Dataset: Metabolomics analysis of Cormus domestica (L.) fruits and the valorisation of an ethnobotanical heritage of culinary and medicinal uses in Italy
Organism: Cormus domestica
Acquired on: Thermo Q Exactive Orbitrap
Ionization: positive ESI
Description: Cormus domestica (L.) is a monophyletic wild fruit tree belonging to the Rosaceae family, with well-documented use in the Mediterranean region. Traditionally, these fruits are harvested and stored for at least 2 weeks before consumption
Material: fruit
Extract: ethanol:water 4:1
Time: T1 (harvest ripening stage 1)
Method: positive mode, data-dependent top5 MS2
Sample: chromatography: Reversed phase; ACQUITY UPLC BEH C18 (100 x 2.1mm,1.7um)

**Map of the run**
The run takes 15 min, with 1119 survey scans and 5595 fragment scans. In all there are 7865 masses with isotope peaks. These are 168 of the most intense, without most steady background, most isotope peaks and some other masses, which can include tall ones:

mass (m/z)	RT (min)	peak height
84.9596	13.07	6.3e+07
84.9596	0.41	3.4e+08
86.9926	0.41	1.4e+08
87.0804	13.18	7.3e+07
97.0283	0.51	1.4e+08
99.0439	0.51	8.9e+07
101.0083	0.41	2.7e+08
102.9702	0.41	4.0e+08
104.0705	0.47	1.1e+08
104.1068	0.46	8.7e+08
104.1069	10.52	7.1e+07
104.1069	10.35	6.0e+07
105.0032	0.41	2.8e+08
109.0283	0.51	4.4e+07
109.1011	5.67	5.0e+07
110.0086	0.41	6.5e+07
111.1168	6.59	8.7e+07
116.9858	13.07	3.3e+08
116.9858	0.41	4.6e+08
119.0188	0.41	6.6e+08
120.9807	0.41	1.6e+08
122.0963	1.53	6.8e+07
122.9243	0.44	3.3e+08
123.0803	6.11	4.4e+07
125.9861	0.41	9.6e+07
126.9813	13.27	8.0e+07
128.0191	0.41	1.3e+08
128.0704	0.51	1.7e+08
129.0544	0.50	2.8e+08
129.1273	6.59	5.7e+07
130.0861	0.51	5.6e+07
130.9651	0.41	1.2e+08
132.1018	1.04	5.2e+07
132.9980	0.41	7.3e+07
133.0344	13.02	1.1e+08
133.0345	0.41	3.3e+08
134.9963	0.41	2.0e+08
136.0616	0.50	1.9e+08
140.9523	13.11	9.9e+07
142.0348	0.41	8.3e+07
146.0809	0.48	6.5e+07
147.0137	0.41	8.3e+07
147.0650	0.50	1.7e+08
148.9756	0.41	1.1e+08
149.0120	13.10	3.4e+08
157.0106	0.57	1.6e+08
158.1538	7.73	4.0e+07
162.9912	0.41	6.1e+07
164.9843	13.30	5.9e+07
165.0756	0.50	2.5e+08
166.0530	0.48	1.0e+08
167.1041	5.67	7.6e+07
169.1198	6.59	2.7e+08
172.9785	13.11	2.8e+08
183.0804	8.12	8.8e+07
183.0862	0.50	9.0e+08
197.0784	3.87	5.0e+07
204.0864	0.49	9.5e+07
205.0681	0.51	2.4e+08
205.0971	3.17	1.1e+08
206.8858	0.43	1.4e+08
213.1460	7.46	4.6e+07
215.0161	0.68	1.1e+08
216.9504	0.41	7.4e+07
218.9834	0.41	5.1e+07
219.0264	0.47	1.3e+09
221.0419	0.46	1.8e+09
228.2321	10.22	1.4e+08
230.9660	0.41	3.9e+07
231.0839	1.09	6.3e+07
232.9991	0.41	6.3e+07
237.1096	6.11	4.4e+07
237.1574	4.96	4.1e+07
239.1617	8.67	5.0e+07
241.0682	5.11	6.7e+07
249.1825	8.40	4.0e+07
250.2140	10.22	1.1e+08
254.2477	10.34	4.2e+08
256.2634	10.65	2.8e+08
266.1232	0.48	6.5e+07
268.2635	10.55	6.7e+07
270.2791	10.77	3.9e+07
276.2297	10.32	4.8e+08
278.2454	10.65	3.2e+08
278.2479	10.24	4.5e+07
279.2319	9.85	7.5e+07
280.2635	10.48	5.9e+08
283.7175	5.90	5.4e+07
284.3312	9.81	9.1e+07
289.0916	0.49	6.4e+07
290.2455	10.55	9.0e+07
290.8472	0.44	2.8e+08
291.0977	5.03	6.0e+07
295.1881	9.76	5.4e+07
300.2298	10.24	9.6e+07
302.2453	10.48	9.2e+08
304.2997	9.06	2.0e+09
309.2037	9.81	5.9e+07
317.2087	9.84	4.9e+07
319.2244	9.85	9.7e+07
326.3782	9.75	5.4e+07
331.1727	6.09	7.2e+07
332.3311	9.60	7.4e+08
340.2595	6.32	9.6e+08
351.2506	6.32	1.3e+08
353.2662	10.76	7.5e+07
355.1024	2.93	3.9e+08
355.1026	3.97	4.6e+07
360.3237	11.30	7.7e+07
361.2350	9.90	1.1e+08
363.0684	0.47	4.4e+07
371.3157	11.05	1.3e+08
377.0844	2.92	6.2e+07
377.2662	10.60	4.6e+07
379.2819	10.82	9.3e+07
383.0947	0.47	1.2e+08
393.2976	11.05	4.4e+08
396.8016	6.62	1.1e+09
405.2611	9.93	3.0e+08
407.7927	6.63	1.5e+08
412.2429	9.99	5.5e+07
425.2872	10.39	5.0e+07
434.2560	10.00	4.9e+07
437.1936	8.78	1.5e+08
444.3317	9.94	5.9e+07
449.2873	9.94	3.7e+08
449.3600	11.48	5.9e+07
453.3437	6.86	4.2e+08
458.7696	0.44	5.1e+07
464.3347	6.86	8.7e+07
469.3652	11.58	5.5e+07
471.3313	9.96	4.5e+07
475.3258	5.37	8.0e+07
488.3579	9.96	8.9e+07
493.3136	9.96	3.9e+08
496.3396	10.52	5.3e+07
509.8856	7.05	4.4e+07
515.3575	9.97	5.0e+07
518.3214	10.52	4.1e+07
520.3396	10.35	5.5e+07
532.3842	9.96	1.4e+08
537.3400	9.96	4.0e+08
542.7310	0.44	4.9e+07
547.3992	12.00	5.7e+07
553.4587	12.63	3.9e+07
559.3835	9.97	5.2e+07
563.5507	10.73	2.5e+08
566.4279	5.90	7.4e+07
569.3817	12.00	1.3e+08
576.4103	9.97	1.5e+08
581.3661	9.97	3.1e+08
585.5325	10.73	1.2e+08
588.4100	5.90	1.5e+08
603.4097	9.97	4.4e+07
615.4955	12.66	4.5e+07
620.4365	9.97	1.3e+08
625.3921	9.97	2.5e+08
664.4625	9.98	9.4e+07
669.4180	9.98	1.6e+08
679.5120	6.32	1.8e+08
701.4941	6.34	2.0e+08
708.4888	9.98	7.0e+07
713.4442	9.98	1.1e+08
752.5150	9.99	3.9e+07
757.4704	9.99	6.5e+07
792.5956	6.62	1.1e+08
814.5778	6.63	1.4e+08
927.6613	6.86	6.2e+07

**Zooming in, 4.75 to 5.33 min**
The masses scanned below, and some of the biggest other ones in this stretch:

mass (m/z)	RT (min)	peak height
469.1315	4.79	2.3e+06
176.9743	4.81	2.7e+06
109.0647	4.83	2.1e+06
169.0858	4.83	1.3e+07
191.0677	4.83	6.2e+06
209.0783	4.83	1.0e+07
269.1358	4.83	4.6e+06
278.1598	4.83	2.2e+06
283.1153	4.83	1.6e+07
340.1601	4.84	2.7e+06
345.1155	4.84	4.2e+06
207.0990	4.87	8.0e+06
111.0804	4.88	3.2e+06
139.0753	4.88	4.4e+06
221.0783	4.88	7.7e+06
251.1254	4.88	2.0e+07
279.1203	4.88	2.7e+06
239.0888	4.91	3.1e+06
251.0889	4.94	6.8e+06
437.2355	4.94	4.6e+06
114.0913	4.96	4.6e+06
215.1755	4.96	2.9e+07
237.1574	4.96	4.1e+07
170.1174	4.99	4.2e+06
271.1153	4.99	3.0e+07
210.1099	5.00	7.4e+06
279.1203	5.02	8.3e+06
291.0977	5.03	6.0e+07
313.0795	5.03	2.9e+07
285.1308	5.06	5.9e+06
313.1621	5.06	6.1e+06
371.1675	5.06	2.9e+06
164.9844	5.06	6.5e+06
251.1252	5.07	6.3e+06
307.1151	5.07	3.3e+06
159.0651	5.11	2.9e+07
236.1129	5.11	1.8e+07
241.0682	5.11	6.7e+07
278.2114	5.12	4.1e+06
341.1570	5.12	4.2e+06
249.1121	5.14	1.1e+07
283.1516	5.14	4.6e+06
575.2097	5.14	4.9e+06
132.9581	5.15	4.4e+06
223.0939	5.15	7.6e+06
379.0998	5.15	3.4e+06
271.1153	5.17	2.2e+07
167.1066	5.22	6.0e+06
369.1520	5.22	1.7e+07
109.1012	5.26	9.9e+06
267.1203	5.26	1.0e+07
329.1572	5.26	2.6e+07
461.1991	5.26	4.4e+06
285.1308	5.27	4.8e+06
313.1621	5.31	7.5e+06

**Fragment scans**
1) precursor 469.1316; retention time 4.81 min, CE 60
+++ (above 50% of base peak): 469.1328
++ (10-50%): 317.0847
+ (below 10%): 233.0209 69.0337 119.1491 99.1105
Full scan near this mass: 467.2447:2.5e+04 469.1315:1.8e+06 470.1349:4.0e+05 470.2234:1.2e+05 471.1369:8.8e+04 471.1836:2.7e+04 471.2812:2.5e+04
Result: Assigned product ions: 317.0847 C11H18NaO9+, 69.0337 C4H5O+. Ion formula probably C19H26NaO12+. (p = 0.89).
Chance of each structure for C19H26O12 [M+Na]+:
  0.10 Gaultherin, COC(=O)c1ccccc1OC1OC(COC2OCC(O)C(O)C2O)C(O)C(O)C1O
  0.07 COC(=O)c1ccc(OC2OC(CO)C(O)C(O)C2OC2OCC(O)(CO)C2O)cc1
  0.06 Bungeiside D, CC(=O)c1ccc(OC2OC(COC3OCC(O)C(O)C3O)C(O)C(O)C2O)cc1O
  0.77 other

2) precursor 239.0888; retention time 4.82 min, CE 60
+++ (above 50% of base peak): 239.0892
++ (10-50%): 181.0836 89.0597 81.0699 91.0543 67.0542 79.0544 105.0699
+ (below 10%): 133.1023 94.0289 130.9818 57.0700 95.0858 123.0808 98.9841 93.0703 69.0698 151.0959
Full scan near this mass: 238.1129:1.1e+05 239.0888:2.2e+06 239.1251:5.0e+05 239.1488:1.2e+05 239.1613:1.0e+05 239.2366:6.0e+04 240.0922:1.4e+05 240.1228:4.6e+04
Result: Composition C10H16NaO5+; not identified further. Another ion of the same compound would help confirm this. (p = 0.96)

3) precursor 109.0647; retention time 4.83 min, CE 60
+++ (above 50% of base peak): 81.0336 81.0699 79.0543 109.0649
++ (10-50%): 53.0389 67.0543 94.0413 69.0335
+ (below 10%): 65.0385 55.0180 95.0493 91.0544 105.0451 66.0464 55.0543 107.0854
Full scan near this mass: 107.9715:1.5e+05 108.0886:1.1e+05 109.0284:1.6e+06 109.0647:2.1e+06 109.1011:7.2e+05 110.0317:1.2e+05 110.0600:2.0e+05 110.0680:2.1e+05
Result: Losses from the precursor: CO to 81.0699, C2H4 to 81.0336, CH2O to 79.0543, C2H2O to 67.0543. Assigned ions: 81.0699 C6H9+, 81.0336 C5H5O+, 79.0543 C6H7+. Likely formula C7H8O ([M+H]+, ion C7H9O+). (p = 0.86) The spectrum may be mixed.

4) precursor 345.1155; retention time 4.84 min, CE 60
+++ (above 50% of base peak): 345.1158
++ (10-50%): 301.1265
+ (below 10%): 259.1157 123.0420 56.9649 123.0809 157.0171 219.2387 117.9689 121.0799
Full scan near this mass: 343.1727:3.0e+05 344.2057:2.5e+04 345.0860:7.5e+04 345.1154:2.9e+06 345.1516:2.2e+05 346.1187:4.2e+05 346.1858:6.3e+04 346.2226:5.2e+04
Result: Peaks explained: 301.1265 C12H22NaO7+, 259.1157 C10H20NaO6+, 123.0809 C8H11O+, 123.0420 C5H8NaO2+. Likely formula C13H22O9 ([M+Na]+, ion C13H22NaO9+). (p = 0.94)

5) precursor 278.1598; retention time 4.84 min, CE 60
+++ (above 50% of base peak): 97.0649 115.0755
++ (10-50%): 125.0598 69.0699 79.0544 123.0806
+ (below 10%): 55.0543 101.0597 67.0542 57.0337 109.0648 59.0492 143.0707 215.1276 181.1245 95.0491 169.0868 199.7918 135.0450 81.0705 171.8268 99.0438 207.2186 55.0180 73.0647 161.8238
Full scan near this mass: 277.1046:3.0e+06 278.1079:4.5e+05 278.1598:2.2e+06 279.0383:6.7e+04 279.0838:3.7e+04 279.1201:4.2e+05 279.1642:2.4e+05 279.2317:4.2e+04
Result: Fragments: 125.0598 C7H9O2+, 123.0806 C8H11O+, 115.0755 C6H11O2+, 97.0649 C6H9O+, 79.0544 C6H7+, 69.0699 C5H9+. Likely formula C12H20O6 ([M+NH4]+, ion C12H24NO6+). (p = 0.91)

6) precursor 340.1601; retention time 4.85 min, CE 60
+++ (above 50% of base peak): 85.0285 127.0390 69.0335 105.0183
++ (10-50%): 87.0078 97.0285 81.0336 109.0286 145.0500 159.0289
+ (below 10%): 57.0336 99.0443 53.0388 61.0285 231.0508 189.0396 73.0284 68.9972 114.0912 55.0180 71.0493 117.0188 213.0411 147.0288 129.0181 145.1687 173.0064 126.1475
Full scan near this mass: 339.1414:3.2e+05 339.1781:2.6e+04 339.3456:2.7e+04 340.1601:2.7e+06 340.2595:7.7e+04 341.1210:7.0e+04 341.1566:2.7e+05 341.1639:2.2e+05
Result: Elutes with scan 4, and together they fit one molecule, C13H22O9, as [M+Na]+ there and [M+NH4]+ here. That would make the ion C13H26NO9+.
Chance of each structure for C13H22O9 [M+NH4]+:
  0.11 CCCCOC1OC(COC(=O)CC(=O)O)C(O)C(O)C1O (in silico)
  0.03 CC(C)COC1OC(COC(=O)CC(=O)O)C(O)C(O)C1O (in silico)
  0.86 other

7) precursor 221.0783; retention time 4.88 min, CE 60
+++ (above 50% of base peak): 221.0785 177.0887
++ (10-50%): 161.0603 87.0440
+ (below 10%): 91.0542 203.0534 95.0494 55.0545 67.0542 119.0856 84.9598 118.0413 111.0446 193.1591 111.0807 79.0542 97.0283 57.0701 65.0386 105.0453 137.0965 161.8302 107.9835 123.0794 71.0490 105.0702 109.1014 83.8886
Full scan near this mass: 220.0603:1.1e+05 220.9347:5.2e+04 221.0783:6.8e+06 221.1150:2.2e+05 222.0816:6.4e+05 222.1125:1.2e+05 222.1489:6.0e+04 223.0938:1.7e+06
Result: Likely formula C10H14O4 ([M+Na]+, ion C10H14NaO4+). (p = 0.95)

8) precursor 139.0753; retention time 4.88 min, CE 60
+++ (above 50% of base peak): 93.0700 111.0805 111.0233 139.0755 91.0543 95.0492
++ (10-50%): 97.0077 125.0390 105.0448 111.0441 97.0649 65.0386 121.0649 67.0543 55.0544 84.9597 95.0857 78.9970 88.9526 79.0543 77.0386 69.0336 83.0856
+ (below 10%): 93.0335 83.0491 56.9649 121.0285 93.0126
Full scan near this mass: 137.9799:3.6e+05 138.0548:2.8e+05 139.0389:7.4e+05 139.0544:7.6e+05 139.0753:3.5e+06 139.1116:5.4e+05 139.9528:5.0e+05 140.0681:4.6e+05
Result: Peaks explained: 111.0805 C7H11O+, 95.0492 C6H7O+, 93.0700 C7H9+, 91.0543 C7H7+. Composition C8H11O2+; not identified further. (p = 0.98)

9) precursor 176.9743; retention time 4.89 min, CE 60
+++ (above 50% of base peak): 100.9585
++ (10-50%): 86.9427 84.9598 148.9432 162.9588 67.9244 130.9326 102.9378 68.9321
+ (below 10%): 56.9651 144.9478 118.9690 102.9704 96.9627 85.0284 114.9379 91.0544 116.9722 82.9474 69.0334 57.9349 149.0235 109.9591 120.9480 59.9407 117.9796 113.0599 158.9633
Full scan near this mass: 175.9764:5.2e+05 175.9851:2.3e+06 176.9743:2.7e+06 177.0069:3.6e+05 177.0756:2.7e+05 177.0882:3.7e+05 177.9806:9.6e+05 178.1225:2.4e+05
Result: Reads as inorganic or metal-containing ion. (p = 0.80)

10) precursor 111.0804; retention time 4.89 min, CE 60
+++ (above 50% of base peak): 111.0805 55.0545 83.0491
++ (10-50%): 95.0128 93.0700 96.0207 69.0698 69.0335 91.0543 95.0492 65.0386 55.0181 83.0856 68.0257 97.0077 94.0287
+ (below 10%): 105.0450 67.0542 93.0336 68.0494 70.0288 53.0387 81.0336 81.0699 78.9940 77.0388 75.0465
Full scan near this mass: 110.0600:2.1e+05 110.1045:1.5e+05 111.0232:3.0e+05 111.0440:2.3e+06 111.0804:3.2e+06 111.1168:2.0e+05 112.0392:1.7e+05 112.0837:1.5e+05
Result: Assigned product ions: 95.0492 C6H7O+, 93.0700 C7H9+, 83.0491 C5H7O+, 69.0698 C5H9+, 69.0335 C4H5O+, 55.0545 C4H7+. Composition C7H11O+; not identified further. (p = 0.98)

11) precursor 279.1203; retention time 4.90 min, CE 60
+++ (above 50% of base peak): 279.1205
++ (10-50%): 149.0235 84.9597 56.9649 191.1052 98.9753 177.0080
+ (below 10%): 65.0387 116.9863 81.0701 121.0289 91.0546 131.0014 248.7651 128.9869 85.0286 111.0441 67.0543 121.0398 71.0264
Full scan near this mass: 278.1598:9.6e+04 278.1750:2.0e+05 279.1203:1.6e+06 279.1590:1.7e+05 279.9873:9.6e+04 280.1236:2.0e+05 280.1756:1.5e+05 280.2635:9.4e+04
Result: Likely formula C13H20O5 ([M+Na]+, ion C13H20NaO5+). Another ion of the same compound would help confirm this. (p = 0.86)

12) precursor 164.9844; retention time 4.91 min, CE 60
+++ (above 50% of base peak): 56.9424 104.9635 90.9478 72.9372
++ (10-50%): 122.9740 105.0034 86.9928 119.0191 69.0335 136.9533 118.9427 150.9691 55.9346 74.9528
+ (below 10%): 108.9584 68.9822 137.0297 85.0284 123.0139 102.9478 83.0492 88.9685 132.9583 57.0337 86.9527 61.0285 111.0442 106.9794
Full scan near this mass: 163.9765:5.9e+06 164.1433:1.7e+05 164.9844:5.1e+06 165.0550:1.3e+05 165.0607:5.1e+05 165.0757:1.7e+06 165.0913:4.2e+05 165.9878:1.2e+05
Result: Reads as inorganic or metal-containing ion. (p = 0.80)

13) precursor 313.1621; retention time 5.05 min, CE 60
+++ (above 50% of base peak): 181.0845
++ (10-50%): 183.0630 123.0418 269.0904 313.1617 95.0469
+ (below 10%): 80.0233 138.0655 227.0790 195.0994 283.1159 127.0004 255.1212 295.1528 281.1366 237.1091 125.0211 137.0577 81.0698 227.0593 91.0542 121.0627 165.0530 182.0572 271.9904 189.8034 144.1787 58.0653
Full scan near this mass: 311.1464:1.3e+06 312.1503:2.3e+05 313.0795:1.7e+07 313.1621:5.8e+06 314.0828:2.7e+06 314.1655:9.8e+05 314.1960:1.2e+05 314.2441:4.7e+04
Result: Fragments: 183.0630 C7H12NaO4+, 181.0845 C8H14NaO3+, 123.0418 C5H8NaO2+, 95.0469 C4H8NaO+. Likely formula C14H26O6 ([M+Na]+, ion C14H26NaO6+). (p = 0.86) The spectrum may be mixed.

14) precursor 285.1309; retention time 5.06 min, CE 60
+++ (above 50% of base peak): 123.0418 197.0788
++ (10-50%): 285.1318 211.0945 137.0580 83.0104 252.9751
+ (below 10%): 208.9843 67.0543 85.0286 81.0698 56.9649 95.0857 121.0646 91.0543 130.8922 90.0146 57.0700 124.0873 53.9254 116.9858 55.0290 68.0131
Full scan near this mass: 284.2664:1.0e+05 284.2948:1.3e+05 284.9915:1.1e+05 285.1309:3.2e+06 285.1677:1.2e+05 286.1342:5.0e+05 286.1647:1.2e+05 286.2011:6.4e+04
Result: Peaks explained: 197.0788 C8H14NaO4+, 123.0418 C5H8NaO2+. Likely formula C12H22O6 ([M+Na]+, ion C12H22NaO6+). (p = 0.72)

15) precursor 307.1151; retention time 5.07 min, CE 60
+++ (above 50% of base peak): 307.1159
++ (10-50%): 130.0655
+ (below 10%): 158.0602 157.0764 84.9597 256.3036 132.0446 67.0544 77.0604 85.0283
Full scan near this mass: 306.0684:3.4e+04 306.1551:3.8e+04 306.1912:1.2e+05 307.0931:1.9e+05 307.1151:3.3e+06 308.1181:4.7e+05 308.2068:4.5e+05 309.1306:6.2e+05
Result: Fragments with one fitting formula: 157.0764 C10H9N2+, 130.0655 C9H8N+, 85.0283 C4H5O2+, 67.0544 C5H7+.

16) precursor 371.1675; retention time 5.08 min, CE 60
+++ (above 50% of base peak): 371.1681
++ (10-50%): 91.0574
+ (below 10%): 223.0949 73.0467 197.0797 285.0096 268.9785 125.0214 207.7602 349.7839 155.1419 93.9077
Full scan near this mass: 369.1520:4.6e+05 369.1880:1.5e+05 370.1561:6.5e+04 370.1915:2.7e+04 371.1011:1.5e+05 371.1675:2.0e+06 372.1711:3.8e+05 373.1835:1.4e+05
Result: Ion formula probably C16H28NaO8+. This scan alone may not settle the call.

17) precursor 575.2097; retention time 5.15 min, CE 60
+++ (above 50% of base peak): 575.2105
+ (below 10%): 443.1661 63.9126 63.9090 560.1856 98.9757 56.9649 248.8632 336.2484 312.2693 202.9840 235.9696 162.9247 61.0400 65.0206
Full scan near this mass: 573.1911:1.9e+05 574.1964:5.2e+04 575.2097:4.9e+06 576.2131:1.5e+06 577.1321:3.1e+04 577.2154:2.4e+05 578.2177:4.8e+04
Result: Ion formula probably C27H36NaO12+.

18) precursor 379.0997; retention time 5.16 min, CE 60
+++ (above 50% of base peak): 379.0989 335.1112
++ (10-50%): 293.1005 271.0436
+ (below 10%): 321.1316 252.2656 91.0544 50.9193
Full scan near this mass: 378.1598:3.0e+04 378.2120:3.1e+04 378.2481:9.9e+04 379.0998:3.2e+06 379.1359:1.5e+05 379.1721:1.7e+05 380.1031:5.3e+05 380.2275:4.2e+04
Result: Losses from the precursor: CO2 to 335.1112, C3H2O3 to 293.1005. Peaks explained: 335.1112 C15H20NaO7+, 293.1005 C13H18NaO6+. Tentatively O=C(O)CC(=O)OCC1OC(OCc2ccccc2)C(O)C(O)C1O or a related isomer (C16H20O9, [M+Na]+). (p = 0.63)

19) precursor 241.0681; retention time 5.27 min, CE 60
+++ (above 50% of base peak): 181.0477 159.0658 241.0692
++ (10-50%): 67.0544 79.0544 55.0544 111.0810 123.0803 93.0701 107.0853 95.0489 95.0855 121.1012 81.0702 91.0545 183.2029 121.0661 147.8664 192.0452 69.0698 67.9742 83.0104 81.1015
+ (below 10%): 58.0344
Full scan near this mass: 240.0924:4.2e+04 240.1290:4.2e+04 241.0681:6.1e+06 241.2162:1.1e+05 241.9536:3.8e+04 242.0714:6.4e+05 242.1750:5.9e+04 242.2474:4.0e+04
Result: Losses from the precursor: C2H4O2 to 181.0477. Assigned product ions: 181.0477 C7H10NaO4+, 159.0658 C7H11O4+, 67.0544 C5H7+. [M+Na]+ of C9H14O6, probably triacetin, CC(=O)OCC(COC(C)=O)OC(C)=O. (p = 0.70).
Chance of each structure for C9H14O6 [M+Na]+:
  0.70 triacetin, CC(=O)OCC(COC(C)=O)OC(C)=O
  0.30 other

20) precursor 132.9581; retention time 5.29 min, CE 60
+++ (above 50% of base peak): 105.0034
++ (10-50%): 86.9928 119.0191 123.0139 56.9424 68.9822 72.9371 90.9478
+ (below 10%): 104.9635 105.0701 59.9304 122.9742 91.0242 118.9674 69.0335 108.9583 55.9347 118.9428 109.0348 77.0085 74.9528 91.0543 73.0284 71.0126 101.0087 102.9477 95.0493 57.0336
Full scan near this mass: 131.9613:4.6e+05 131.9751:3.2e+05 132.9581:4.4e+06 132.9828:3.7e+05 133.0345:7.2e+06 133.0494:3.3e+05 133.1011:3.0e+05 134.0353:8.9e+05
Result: Unassigned. The spectrum may be mixed.

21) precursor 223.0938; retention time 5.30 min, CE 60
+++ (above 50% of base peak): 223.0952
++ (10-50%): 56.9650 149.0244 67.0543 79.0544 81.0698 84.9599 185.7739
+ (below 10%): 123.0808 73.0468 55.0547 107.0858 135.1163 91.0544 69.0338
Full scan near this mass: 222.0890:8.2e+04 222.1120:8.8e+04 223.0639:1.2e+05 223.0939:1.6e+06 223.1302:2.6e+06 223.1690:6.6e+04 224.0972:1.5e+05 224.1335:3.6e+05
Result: Likely formula C10H16O4 ([M+Na]+, ion C10H16NaO4+). Another ion of the same compound would help confirm this. (p = 0.90) The spectrum may be mixed.

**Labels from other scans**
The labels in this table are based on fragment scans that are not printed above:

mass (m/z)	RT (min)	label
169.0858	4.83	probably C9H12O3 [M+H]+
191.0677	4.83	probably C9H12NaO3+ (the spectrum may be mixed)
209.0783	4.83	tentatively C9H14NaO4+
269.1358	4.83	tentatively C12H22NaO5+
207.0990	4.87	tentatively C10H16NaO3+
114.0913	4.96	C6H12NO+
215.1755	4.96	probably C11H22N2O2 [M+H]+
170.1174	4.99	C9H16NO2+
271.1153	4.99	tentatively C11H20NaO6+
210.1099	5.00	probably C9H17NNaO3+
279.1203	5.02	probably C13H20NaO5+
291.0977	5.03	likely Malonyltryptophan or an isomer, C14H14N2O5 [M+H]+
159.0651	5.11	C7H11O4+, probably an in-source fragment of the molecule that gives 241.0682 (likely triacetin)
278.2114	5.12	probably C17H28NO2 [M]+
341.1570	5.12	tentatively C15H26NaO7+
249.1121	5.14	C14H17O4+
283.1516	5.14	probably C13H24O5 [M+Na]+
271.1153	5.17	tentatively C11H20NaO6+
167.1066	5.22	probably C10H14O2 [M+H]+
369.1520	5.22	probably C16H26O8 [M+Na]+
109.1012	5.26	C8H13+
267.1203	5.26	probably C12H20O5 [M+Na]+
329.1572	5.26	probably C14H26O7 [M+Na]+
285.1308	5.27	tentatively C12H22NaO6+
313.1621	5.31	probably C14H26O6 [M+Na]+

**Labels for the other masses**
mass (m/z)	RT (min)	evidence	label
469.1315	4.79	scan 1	tentatively C19H26NaO12+
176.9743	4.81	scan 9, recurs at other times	probably an inorganic or metal-containing ion (perhaps background, or a peak's tail)
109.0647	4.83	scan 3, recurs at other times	probably C7H8O [M+H]+ (the spectrum may be mixed) (perhaps background, or a peak's tail)
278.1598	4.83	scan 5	probably C12H20O6 [M+NH4]+
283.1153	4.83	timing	probably [M+Na]+ of the molecule that gives 278.1598 (C12H20O6)
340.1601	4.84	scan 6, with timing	probably [M+NH4]+ of the molecule that gives 345.1155 (C13H22O9)
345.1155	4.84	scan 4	probably C13H22O9 [M+Na]+
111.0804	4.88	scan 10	C7H11O+
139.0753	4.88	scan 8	C8H11O2+
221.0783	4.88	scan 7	probably C10H14O4 [M+Na]+
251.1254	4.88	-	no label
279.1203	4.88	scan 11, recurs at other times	probably C13H20O5 [M+Na]+ (perhaps background, or a peak's tail)
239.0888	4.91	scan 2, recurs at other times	probably C10H16NaO5+ (perhaps background, or a peak's tail)
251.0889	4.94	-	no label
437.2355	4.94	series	likely a PEG-type polymer or detergent, in a series with steps of C2H4O
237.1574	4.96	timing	probably [M+Na]+ of the molecule that gives 215.1755 (C11H22N2O2)
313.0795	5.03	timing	probably [M+Na]+ of the molecule that gives 291.0977 (likely Malonyltryptophan or an isomer)
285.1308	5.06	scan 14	probably C12H22O6 [M+Na]+
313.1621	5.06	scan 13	probably C14H26O6 [M+Na]+ (the spectrum may be mixed)
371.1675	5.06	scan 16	tentatively C16H28NaO8+
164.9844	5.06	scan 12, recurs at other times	probably an inorganic or metal-containing ion (perhaps background, or a peak's tail)
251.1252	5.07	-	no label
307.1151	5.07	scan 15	no label
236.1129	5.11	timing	probably [M+NH4]+ of the molecule that gives 241.0682 (likely triacetin)
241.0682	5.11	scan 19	likely triacetin, C9H14O6 [M+Na]+
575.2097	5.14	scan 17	tentatively C27H36NaO12+
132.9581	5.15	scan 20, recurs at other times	no label (perhaps background, or a peak's tail)
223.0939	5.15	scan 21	probably C10H16O4 [M+Na]+ (the spectrum may be mixed)
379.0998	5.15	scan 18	tentatively O=C(O)CC(=O)OCC1OC(OCc2ccccc2)C(O)C(O)C1O or an isomer, C16H20O9 [M+Na]+
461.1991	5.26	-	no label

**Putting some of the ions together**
- At 4.83 min, 2 masses probably come from one molecule, C12H20O6: 278.1598 [M+NH4]+ and 283.1153 [M+Na]+.
- At 4.84 min, 2 masses probably come from one molecule, C13H22O9: 345.1155 [M+Na]+ and 340.1601 [M+NH4]+.
- At 4.96 min, 2 masses probably come from one molecule, C11H22N2O2: 215.1755 [M+H]+ and 237.1574 [M+Na]+.
- At 5.03 min, 2 masses probably come from one molecule, likely Malonyltryptophan or an isomer (C14H14N2O5): 291.0977 [M+H]+ and 313.0795 [M+Na]+.
- At 5.11 min, 3 masses probably come from one molecule, likely triacetin (C9H14O6): 241.0682 [M+Na]+, 236.1129 [M+NH4]+ and 159.0651 fragment.